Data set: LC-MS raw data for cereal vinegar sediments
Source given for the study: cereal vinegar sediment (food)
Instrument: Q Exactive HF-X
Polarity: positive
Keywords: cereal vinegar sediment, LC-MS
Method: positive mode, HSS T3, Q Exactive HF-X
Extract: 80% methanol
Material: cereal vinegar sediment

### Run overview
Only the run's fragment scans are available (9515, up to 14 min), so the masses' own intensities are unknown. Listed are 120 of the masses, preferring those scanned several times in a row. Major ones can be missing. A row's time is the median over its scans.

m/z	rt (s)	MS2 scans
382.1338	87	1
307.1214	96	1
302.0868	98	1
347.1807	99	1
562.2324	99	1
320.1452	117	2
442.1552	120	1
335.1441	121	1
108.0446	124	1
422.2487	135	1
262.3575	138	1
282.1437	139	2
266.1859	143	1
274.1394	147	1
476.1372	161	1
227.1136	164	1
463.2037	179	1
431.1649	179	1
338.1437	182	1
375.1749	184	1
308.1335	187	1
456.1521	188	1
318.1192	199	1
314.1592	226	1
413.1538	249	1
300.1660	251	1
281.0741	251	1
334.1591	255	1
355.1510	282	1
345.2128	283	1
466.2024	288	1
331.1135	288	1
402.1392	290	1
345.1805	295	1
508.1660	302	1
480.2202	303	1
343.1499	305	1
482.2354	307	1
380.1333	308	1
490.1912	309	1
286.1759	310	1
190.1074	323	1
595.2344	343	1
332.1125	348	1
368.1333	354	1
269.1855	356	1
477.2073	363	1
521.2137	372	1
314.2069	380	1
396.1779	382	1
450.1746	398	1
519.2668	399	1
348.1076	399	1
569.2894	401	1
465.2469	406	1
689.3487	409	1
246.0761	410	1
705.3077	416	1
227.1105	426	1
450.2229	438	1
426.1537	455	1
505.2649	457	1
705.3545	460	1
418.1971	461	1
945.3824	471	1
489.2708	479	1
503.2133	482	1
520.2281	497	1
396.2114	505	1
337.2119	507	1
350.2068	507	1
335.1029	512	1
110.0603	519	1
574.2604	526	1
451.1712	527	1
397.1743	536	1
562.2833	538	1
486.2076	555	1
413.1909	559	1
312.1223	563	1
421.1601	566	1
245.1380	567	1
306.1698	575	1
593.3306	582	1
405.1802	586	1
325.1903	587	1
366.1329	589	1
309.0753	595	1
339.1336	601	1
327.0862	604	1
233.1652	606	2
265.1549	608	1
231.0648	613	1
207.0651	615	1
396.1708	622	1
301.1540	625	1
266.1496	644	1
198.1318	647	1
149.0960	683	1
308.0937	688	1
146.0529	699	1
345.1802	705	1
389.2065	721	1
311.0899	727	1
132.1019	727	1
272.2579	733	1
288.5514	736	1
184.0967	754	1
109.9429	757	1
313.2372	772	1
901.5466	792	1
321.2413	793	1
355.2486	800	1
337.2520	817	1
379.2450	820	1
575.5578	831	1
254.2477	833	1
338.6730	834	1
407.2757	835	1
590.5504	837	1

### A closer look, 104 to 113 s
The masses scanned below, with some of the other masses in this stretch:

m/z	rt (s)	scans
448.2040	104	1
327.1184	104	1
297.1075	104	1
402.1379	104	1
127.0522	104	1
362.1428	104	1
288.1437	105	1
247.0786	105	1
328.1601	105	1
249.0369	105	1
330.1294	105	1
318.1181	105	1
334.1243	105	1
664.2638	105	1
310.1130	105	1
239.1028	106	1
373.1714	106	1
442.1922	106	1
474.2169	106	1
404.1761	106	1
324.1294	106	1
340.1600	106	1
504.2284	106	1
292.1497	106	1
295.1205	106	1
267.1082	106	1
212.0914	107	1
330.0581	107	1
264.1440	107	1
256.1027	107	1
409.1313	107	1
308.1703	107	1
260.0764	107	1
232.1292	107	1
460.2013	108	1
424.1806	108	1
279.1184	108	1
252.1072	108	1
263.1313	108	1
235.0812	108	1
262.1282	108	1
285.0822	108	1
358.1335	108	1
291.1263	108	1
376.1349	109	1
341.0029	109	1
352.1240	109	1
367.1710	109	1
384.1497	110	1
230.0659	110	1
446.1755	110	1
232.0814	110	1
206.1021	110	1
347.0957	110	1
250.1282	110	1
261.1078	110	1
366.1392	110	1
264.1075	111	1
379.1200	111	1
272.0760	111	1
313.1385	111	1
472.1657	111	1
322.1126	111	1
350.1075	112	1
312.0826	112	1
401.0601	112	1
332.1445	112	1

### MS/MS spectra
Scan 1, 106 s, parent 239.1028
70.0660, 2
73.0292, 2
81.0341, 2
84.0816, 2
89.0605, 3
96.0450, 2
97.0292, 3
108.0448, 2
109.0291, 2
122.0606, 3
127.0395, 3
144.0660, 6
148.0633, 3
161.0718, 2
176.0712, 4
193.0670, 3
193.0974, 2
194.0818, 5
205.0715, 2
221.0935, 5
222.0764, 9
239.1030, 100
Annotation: The ion is best explained as C11H15N2O4+.
Peak assignments:
- 70.0660 = C4H8N+ (loss of C7H7NO4)
- 73.0292 = C3H5O2+ (loss of C8H10N2O2)
- 81.0341 = C5H5O+ (loss of C6H10N2O3)
- 84.0816 = C5H10N+ (loss of C6H5NO4)
- 89.0605 = C4H9O2+ (loss of C7H6N2O2)
- 96.0450 = C5H6NO+ (loss of C6H9NO3)
- 97.0292 = C5H5O2+ (loss of C6H10N2O2)
- 108.0448 = C6H6NO+ (loss of C5H9NO3)
- 109.0291 = C6H5O2+ (loss of C5H10N2O2)
- 122.0606 = C7H8NO+ (loss of C4H7NO3)
- 127.0395 = C6H7O3+ (loss of C5H8N2O)
- 144.0660 = C6H10NO3+ (loss of C5H5NO)
- 148.0633 = C8H8N2O+•
- 161.0718 = C9H9N2O+ (loss of C2H6O3)
- 176.0712 = C10H10NO2+ (loss of CH5NO2)
- 193.0974 = C10H13N2O2+ (loss of CH2O2)
- 194.0818 = C10H12NO3+ (loss of CH3NO)
- 221.0935 = C11H13N2O3+ (loss of H2O)
- 222.0764 = C11H12NO4+ (loss of NH3)
- 239.1030 = C11H15N2O4+ (precursor)

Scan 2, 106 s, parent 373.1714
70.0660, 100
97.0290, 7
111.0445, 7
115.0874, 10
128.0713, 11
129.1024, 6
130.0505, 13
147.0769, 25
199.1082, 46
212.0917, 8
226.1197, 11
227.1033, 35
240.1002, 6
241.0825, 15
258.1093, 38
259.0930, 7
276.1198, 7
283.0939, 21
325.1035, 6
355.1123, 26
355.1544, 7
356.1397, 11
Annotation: C15H25N4O7+; most likely C15H24N4O7 as [M+H]+. No structure assigned. Confidence 1.00.
Peak assignments:
- 70.0660 = C4H8N+
- 97.0290 = C5H5O2+
- 111.0445 = C6H7O2+
- 115.0874 = C5H11N2O+
- 128.0713 = C6H10NO2+
- 129.1024 = C6H13N2O+
- 130.0505 = C5H8NO3+
- 147.0769 = C5H11N2O3+
- 199.1082 = C9H15N2O3+ (loss of C6H10N2O4)
- 226.1197 = C10H16N3O3+ (loss of C5H9NO4)
- 227.1033 = C10H15N2O4+ (loss of C5H10N2O3)
- 241.0825 = C10H13N2O5+ (loss of C5H12N2O2)
- 258.1093 = C10H16N3O5+ (loss of C5H9NO2)
- 259.0930 = C10H15N2O6+ (loss of C5H10N2O)
- 276.1198 = C10H18N3O6+ (loss of C5H7NO)
- 283.0939 = C12H15N2O6+ (loss of C3H10N2O)

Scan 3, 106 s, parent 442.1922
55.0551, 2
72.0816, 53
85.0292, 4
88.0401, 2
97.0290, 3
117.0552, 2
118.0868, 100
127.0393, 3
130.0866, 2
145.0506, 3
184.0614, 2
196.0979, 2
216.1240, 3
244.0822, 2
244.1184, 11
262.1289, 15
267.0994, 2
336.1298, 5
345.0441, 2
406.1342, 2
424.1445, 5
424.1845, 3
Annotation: Ion formula C17H32NO12+; adduct and structure open. Confidence 1.00.
Peak assignments:
- 72.0816 = C4H10N+
- 118.0868 = C5H12NO2+
- 244.1184 = C11H18NO5+ (loss of C6H14O7)
- 262.1289 = C11H20NO6+ (loss of C6H12O6)
- 336.1298 = C13H22NO9+ (loss of C4H10O3)

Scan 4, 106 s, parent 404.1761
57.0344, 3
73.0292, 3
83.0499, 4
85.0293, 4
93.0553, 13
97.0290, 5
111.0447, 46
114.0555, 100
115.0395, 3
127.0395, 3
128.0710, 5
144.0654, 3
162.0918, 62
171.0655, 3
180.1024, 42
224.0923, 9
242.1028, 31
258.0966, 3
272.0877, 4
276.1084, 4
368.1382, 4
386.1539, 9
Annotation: Formula candidates: C14H30NO12+ 0.88. If C14H30NO12+: fragments: 276.1084 C11H18NO7+, 242.1028 C11H16NO5+, 224.0923 C11H14NO4+, 180.1024 C10H14NO2+, 162.0918 C10H12NO+, 111.0447 C6H7O2+, 97.0290 C5H5O2+, 93.0553 C3H9O3+, 85.0293 C4H5O2+.

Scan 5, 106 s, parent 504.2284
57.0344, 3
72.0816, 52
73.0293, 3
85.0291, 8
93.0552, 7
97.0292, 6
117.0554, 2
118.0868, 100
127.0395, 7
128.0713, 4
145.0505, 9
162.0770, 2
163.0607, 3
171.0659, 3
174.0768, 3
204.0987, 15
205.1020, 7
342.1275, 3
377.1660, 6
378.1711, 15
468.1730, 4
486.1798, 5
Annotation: By mass alone: 145.0505 C6H9O4+, 127.0395 C6H7O3+, 118.0868 C5H12NO2+, 97.0292 C5H5O2+, 93.0552 C3H9O3+, 85.0291 C4H5O2+, 72.0816 C4H10N+.

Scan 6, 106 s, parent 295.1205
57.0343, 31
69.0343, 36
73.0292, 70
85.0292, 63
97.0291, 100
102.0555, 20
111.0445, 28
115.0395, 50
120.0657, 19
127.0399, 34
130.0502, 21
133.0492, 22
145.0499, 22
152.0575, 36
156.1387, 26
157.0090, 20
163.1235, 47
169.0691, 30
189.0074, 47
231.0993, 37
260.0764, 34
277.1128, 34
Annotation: By mass alone: 163.1235 C10H15N2+, 156.1387 C9H18NO+, 115.0395 C5H7O3+, 111.0445 C6H7O2+, 102.0555 C4H8NO2+, 97.0291 C5H5O2+, 85.0292 C4H5O2+, 73.0292 C3H5O2+, 69.0343 C4H5O+, 57.0343 C3H5O+. Formula candidates: C14H20N2O3P+ 0.58. If right, neutral C14H19N2O3P, [M+H]+.

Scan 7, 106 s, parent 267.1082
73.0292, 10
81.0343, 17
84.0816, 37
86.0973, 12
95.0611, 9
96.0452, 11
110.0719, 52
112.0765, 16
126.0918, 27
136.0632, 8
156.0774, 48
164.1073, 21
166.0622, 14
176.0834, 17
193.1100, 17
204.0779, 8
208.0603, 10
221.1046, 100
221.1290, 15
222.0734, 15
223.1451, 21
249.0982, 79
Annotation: Precursor loses H2O to 249.0982, CH2O2 to 221.1046, C2H2O3 to 193.1100. By mass alone: 156.0774 C6H10N3O2+, 126.0918 C7H12NO+, 112.0765 C6H10NO+, 110.0719 C5H8N3+, 96.0452 C5H6NO+, 95.0611 C5H7N2+, 86.0973 C5H12N+, 84.0816 C5H10N+, 73.0292 C3H5O2+. Possible markers: 110.0719 (histidine immonium), 84.0816 (lysine or pipecolate immonium).

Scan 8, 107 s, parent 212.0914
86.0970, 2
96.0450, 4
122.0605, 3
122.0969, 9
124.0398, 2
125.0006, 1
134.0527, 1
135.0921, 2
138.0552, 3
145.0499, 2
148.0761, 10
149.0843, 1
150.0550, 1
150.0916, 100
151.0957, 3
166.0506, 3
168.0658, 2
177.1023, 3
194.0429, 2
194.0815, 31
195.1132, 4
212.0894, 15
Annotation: Ion formula C10H14NO4+; adduct and structure open. Confidence 1.00.
Peak assignments:
- 96.0450 = C5H6NO+ (loss of C5H8O3)
- 122.0969 = C8H12N+ (loss of C2H2O4)
- 148.0761 = C9H10NO+ (loss of CH2O2 + H2O)
- 150.0916 = C9H12NO+ (loss of CH2O3)
- 194.0815 = C10H12NO3+ (loss of H2O)

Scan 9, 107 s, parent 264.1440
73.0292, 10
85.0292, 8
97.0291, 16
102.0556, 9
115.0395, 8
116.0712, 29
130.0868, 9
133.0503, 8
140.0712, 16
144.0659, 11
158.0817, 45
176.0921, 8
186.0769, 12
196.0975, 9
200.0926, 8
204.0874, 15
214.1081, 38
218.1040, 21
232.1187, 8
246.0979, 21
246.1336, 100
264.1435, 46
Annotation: Ion formula C11H22NO6+; adduct and structure open. Confidence 0.99.
Peak assignments:
- 73.0292 = C3H5O2+ (loss of C8H17NO4)
- 85.0292 = C4H5O2+ (loss of C7H17NO4)
- 97.0291 = C5H5O2+
- 102.0556 = C4H8NO2+ (loss of C7H14O4)
- 115.0395 = C5H7O3+ (loss of C6H15NO3)
- 116.0712 = C5H10NO2+ (loss of C6H12O4)
- 130.0868 = C6H12NO2+ (loss of C5H10O4)
- 133.0503 = C5H9O4+ (loss of C6H13NO2)
- 140.0712 = C7H10NO2+
- 144.0659 = C6H10NO3+ (loss of C5H12O3)
- 158.0817 = C7H12NO3+ (loss of C4H10O3)
- 176.0921 = C7H14NO4+ (loss of C4H8O2)
- 186.0769 = C8H12NO4+
- 196.0975 = C10H14NO3+
- 200.0926 = C9H14NO4+
- 204.0874 = C8H14NO5+ (loss of C3H8O)
- 214.1081 = C10H16NO4+
- 218.1040 = C9H16NO5+ (loss of C2H6O)
- 232.1187 = C10H18NO5+ (loss of CH4O)
- 264.1435 = C11H22NO6+ (precursor)

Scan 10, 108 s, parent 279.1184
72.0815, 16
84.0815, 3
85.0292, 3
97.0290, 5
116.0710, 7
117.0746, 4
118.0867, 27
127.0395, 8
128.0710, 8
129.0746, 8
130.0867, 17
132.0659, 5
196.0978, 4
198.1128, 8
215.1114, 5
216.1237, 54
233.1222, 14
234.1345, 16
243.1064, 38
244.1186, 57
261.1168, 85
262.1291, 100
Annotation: By mass alone: 130.0867 C6H12NO2+, 128.0710 C6H10NO2+, 127.0395 C6H7O3+, 118.0867 C5H12NO2+, 116.0710 C5H10NO2+, 97.0290 C5H5O2+, 72.0815 C4H10N+.

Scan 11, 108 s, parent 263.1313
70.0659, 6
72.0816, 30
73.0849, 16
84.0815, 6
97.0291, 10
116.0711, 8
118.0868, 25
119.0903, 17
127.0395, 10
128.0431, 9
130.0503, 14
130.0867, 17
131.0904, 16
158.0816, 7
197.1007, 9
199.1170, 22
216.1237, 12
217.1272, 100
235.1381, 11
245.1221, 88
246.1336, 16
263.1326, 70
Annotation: Ion formula C11H20NO6+; adduct and structure open. The selected precursor is its M+1 isotope peak.

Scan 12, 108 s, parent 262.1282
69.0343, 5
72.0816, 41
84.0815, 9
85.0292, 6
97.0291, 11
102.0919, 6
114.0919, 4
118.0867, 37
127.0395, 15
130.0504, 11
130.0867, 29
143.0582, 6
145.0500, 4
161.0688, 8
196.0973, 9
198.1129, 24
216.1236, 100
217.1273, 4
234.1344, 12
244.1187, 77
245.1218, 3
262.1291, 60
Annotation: Ion formula C11H20NO6+; adduct and structure open. Confidence 1.00.
Peak assignments:
- 69.0343 = C4H5O+ (loss of C7H15NO5)
- 72.0816 = C4H10N+ (loss of C7H10O6)
- 84.0815 = C5H10N+ (loss of C6H10O6)
- 85.0292 = C4H5O2+ (loss of C7H15NO4)
- 97.0291 = C5H5O2+ (loss of C6H15NO4)
- 102.0919 = C5H12NO+ (loss of C6H8O5)
- 114.0919 = C6H12NO+ (loss of C5H8O5)
- 118.0867 = C5H12NO2+ (loss of C6H8O4)
- 127.0395 = C6H7O3+ (loss of C5H13NO3)
- 130.0504 = C5H8NO3+ (loss of C6H12O3)
- 130.0867 = C6H12NO2+ (loss of C5H8O4)
- 196.0973 = C10H14NO3+
- 198.1129 = C10H16NO3+ (loss of CH2O2 + H2O)
- 216.1236 = C10H18NO4+ (loss of CH2O2)
- 234.1344 = C10H20NO5+ (loss of CO)
- 244.1187 = C11H18NO5+ (loss of H2O)
- 262.1291 = C11H20NO6+ (precursor)

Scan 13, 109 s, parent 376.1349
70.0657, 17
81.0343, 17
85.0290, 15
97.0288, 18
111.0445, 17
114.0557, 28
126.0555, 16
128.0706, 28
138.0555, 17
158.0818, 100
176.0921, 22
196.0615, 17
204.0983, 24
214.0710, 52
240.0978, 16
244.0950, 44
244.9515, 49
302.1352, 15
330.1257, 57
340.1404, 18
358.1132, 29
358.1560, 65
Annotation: Precursor loses C2H2O3 to 302.1352, C5H8O4 to 244.0950. By mass alone: 158.0818 C7H12NO3+, 138.0555 C7H8NO2+, 126.0555 C6H8NO2+, 114.0557 C5H8NO2+, 111.0445 C6H7O2+, 97.0288 C5H5O2+, 85.0290 C4H5O2+, 81.0343 C5H5O+, 70.0657 C4H8N+. Possible markers: 70.0657 (proline immonium).

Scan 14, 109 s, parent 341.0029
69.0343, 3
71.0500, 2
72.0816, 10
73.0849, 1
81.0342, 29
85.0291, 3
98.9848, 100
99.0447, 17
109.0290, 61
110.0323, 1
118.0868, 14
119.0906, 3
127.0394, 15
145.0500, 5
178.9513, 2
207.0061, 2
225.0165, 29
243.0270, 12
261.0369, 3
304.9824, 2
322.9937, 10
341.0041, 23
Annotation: C6H15O12P2+; most likely C6H14O12P2 as [M+H]+. No structure assigned. Confidence 0.97.
Peak assignments:
- 81.0342 = C5H5O+
- 98.9848 = H4O4P+
- 99.0447 = C5H7O2+
- 109.0290 = C6H5O2+
- 127.0394 = C6H7O3+
- 145.0500 = C6H9O4+
- 243.0270 = C6H12O8P+ (loss of H3PO4)
- 322.9937 = C6H13O11P2+ (loss of H2O)
- 341.0041 = C6H15O12P2+ (precursor)
Candidates for C6H14O12P2 [M+H]+, with the chance of each:
- 1,6-di-O-phosphono-fructose, O=C(COP(=O)(O)O)C(O)C(O)C(O)COP(=O)(O)O 0.16
- Fosfructose, O=P(O)(O)OCC1OC(O)(COP(=O)(O)O)C(O)C1O 0.14
- 1D-Myo-inositol 1,3-bisphosphate, O=P(O)(O)OC1C(O)C(O)C(O)C(OP(=O)(O)O)C1O 0.09
- Glucose-1,6-diphosphate, O=P(O)(O)OCC1OC(OP(=O)(O)O)C(O)C(O)C1O 0.07
- O=P(O)(O)OCC1OC(O)C(OP(=O)(O)O)C(O)C1O (in silico) 0.04
- not listed 0.50

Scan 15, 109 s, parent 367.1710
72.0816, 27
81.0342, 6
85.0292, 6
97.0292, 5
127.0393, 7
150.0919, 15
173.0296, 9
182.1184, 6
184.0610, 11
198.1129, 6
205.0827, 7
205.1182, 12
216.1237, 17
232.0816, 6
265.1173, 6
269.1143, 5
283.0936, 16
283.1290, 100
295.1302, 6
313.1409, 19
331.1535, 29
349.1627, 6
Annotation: C14H27N2O9+; most likely C14H26N2O9 as [M+H]+. No structure assigned. Confidence 0.92.
Peak assignments:
- 72.0816 = C4H10N+
- 81.0342 = C5H5O+
- 85.0292 = C4H5O2+
- 97.0292 = C5H5O2+
- 127.0393 = C6H7O3+
- 150.0919 = C9H12NO+
- 182.1184 = C10H16NO2+ (loss of C4H11NO7)
- 184.0610 = C8H10NO4+
- 198.1129 = C10H16NO3+ (loss of C4H11NO6)
- 205.0827 = C7H13N2O5+ (loss of C7H14O4)
- 205.1182 = C8H17N2O4+ (loss of C6H10O5)
- 216.1237 = C10H18NO4+ (loss of C4H9NO5)
- 269.1143 = C12H17N2O5+
- 283.0936 = C12H15N2O6+
- 283.1290 = C13H19N2O5+
- 295.1302 = C14H19N2O5+
- 313.1409 = C14H21N2O6+ (loss of 3 H2O)
- 349.1627 = C14H25N2O8+ (loss of H2O)

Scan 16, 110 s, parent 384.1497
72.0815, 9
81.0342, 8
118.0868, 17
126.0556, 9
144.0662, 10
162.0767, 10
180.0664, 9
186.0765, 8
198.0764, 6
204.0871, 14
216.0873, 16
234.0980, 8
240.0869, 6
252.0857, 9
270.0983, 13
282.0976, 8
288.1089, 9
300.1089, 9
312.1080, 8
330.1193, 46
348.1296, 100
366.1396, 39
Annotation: C14H26NO11+; most likely C14H25NO11 as [M+H]+. No structure assigned. Confidence 0.99.
Peak assignments:
- 72.0815 = C4H10N+
- 81.0342 = C5H5O+
- 118.0868 = C5H12NO2+
- 126.0556 = C6H8NO2+
- 144.0662 = C6H10NO3+
- 162.0767 = C6H12NO4+
- 180.0664 = C9H10NO3+
- 186.0765 = C8H12NO4+ (loss of C6H14O7)
- 198.0764 = C9H12NO4+
- 204.0871 = C8H14NO5+ (loss of C6H12O6)
- 216.0873 = C9H14NO5+ (loss of C5H12O6)
- 234.0980 = C9H16NO6+ (loss of C5H10O5)
- 240.0869 = C11H14NO5+
- 270.0983 = C12H16NO6+
- 282.0976 = C13H16NO6+
- 288.1089 = C12H18NO7+
- 300.1089 = C13H18NO7+
- 312.1080 = C14H18NO7+
- 330.1193 = C14H20NO8+ (loss of 3 H2O)
- 348.1296 = C14H22NO9+ (loss of 2 H2O)

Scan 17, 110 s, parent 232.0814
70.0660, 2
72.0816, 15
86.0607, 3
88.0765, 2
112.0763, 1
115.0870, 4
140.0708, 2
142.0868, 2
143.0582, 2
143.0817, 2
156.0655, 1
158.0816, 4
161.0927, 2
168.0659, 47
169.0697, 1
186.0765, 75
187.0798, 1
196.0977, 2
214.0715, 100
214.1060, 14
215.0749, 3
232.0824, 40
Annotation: Ion formula C9H14NO6+; adduct and structure open. Confidence 1.00.
Peak assignments:
- 72.0816 = C4H10N+ (loss of C5H4O6)
- 168.0659 = C8H10NO3+ (loss of CH2O2 + H2O)
- 186.0765 = C8H12NO4+ (loss of CH2O2)
- 214.0715 = C9H12NO5+ (loss of H2O)
- 232.0824 = C9H14NO6+ (precursor)

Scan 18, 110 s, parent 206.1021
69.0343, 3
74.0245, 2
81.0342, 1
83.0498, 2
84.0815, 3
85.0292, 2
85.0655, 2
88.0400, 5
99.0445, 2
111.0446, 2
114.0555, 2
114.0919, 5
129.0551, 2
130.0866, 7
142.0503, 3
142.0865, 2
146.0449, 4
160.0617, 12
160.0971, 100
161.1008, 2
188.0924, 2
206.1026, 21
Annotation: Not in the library, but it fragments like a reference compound (CC(C)C(NC(C)C(O)O)C(=O)O) offset by +13.9793 = +O -H2. (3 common, 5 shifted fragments) That gives C8H15NO5 ([M+H]+). Reads as CH2 oxidized to a carbonyl. The scaffold is a hypothesis.
Peak assignments:
- 84.0815 = C5H10N+ (loss of C3H6O5)
- 88.0400 = C3H6NO2+ (loss of C5H10O3)
- 130.0866 = C6H12NO2+ (loss of C2H4O3)
- 142.0865 = C7H12NO2+ (loss of CH2O2 + H2O)
- 160.0971 = C7H14NO3+ (loss of CH2O2)
- 188.0924 = C8H14NO4+ (loss of H2O)
- 206.1026 = C8H16NO5+ (precursor)

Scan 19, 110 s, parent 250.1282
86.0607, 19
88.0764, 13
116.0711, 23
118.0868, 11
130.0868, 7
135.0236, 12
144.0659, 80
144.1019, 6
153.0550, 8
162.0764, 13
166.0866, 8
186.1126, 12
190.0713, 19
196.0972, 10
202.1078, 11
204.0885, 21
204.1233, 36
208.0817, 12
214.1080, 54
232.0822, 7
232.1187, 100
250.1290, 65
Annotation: Ion formula C10H20NO6+; adduct and structure open. Confidence 1.00.
Peak assignments:
- 86.0607 = C4H8NO+ (loss of C6H12O5)
- 88.0764 = C4H10NO+ (loss of C6H10O5)
- 116.0711 = C5H10NO2+ (loss of C5H10O4)
- 118.0868 = C5H12NO2+ (loss of C5H8O4)
- 130.0868 = C6H12NO2+ (loss of C4H8O4)
- 144.0659 = C6H10NO3+ (loss of C4H10O3)
- 144.1019 = C7H14NO2+ (loss of C3H6O4)
- 153.0550 = C8H9O3+
- 162.0764 = C6H12NO4+ (loss of C4H8O2)
- 166.0866 = C9H12NO2+
- 186.1126 = C9H16NO3+ (loss of CH2O2 + H2O)
- 190.0713 = C7H12NO5+ (loss of C3H8O)
- 196.0972 = C10H14NO3+ (loss of 3 H2O)
- 202.1078 = C9H16NO4+ (loss of CH4O2)
- 204.0885 = C8H14NO5+ (loss of C2H6O)
- 204.1233 = C9H18NO4+ (loss of CH2O2)
- 208.0817 = C7H14NO6+ (loss of C3H6)
- 214.1080 = C10H16NO4+ (loss of 2 H2O)
- 232.1187 = C10H18NO5+ (loss of H2O)
- 250.1290 = C10H20NO6+ (precursor)

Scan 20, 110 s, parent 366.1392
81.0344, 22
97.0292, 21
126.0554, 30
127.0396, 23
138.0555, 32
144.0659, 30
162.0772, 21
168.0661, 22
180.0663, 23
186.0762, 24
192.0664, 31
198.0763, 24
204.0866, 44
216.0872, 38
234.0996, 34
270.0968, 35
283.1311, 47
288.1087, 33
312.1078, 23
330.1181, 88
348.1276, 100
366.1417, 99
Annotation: Ion formula C14H24NO10+; adduct and structure open. Confidence 0.99.
Peak assignments:
- 81.0344 = C5H5O+
- 97.0292 = C5H5O2+
- 126.0554 = C6H8NO2+
- 127.0396 = C6H7O3+
- 138.0555 = C7H8NO2+
- 144.0659 = C6H10NO3+
- 162.0772 = C6H12NO4+
- 168.0661 = C8H10NO3+ (loss of C6H14O7)
- 180.0663 = C9H10NO3+
- 186.0762 = C8H12NO4+ (loss of C6H12O6)
- 192.0664 = C10H10NO3+
- 198.0763 = C9H12NO4+ (loss of C5H12O6)
- 204.0866 = C8H14NO5+ (loss of C6H10O5)
- 216.0872 = C9H14NO5+ (loss of C5H10O5)
- 288.1087 = C12H18NO7+ (loss of C2H6O3)
- 366.1417 = C14H24NO10+ (precursor)

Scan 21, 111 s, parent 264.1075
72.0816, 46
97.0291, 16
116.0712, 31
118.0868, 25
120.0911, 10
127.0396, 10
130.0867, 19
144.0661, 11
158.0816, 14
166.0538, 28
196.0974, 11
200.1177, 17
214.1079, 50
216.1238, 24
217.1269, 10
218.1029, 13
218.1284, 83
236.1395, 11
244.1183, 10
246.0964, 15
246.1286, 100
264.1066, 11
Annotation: C10H18NO7+; most likely C10H17NO7 as [M+H]+. No structure assigned.

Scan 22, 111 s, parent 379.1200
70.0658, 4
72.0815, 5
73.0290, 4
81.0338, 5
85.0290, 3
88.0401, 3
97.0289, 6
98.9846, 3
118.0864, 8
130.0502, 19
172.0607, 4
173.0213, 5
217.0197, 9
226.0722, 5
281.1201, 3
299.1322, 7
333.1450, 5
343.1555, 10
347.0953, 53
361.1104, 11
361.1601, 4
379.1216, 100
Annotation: Precursor loses H2O to 361.1104, CH4O to 347.0953. By mass alone: 130.0502 C5H8NO3+, 118.0864 C5H12NO2+, 97.0289 C5H5O2+, 88.0401 C3H6NO2+, 85.0290 C4H5O2+, 81.0338 C5H5O+, 73.0290 C3H5O2+, 72.0815 C4H10N+, 70.0658 C4H8N+.

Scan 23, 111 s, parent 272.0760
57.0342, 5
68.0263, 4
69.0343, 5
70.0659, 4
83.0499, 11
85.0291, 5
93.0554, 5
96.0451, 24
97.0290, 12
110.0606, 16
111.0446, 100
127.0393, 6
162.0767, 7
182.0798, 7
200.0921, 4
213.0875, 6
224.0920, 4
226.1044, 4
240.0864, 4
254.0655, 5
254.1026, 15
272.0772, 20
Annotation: Tentative composition C11H14NO7+. Confidence 0.88.
Peak assignments:
- 57.0342 = C3H5O+
- 69.0343 = C4H5O+
- 83.0499 = C5H7O+ (loss of C6H7NO6)
- 85.0291 = C4H5O2+ (loss of C7H9NO5)
- 93.0554 = C3H9O3+ (loss of C8H5NO4)
- 96.0451 = C5H6NO+ (loss of C6H8O6)
- 97.0290 = C5H5O2+ (loss of C6H9NO5)
- 110.0606 = C6H8NO+ (loss of C5H6O6)
- 111.0446 = C6H7O2+ (loss of C5H7NO5)
- 127.0393 = C6H7O3+ (loss of C5H7NO4)
- 200.0921 = C9H14NO4+ (loss of C2O3)
- 272.0772 = C11H14NO7+ (precursor)

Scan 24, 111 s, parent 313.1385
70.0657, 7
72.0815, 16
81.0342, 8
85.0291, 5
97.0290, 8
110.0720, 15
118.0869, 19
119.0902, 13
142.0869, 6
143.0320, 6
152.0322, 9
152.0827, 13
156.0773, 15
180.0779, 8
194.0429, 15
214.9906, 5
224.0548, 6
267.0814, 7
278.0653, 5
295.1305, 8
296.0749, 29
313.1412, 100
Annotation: Tentative composition C14H21N2O6+. May be an in-source fragment.

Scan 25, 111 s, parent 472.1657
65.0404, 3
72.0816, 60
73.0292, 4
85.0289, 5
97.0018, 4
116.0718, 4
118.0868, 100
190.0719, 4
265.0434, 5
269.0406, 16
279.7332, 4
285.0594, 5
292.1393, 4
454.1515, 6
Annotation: By mass alone: 118.0868 C5H12NO2+, 72.0816 C4H10N+.

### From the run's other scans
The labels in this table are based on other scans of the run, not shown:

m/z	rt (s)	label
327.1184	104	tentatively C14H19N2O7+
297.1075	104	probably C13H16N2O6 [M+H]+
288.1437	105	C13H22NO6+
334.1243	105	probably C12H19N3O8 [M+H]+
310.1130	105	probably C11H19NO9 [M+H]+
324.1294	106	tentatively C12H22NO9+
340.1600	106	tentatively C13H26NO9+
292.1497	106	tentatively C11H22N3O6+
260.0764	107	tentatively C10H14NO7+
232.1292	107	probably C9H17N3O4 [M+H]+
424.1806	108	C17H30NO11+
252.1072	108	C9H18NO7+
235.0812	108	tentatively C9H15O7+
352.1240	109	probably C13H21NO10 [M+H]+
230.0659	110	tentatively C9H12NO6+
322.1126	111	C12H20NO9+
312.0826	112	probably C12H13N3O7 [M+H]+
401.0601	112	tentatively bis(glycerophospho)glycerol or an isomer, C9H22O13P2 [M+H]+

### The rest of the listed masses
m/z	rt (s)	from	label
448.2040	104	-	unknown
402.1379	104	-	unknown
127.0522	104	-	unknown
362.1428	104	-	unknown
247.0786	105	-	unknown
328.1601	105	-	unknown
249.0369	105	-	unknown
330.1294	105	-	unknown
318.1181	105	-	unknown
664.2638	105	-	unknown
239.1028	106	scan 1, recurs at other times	C11H15N2O4+ (perhaps background, or a peak's tail)
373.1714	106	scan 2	probably C15H24N4O7 [M+H]+
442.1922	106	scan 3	C17H32NO12+
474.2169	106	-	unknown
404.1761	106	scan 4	unknown
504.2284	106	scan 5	unknown
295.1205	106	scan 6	unknown
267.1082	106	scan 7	unknown
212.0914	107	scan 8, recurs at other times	C10H14NO4+ (perhaps background, or a peak's tail)
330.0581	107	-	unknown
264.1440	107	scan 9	C11H22NO6+
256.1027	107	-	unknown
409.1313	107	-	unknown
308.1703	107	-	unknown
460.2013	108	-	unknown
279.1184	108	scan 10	unknown
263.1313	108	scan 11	perhaps an isotope peak of C11H20NO6+
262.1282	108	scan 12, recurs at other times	C11H20NO6+ (perhaps background, or a peak's tail)
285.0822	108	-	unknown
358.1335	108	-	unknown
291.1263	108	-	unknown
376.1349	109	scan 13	unknown
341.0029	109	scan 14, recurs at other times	probably C6H14O12P2 [M+H]+ (perhaps background, or a peak's tail)
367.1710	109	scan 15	probably C14H26N2O9 [M+H]+
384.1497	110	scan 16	probably C14H25NO11 [M+H]+
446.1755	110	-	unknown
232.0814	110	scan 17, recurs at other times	C9H14NO6+ (perhaps background, or a peak's tail)
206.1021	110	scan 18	probably C8H15NO5 [M+H]+
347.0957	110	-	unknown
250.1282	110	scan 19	C10H20NO6+
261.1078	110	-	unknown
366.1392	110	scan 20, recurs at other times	C14H24NO10+ (perhaps background, or a peak's tail)
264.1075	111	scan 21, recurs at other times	probably C10H17NO7 [M+H]+ (perhaps background, or a peak's tail)
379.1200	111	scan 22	unknown
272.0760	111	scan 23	tentatively C11H14NO7+
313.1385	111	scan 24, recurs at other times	tentatively C14H21N2O6+ (perhaps background, or a peak's tail)
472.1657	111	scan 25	unknown
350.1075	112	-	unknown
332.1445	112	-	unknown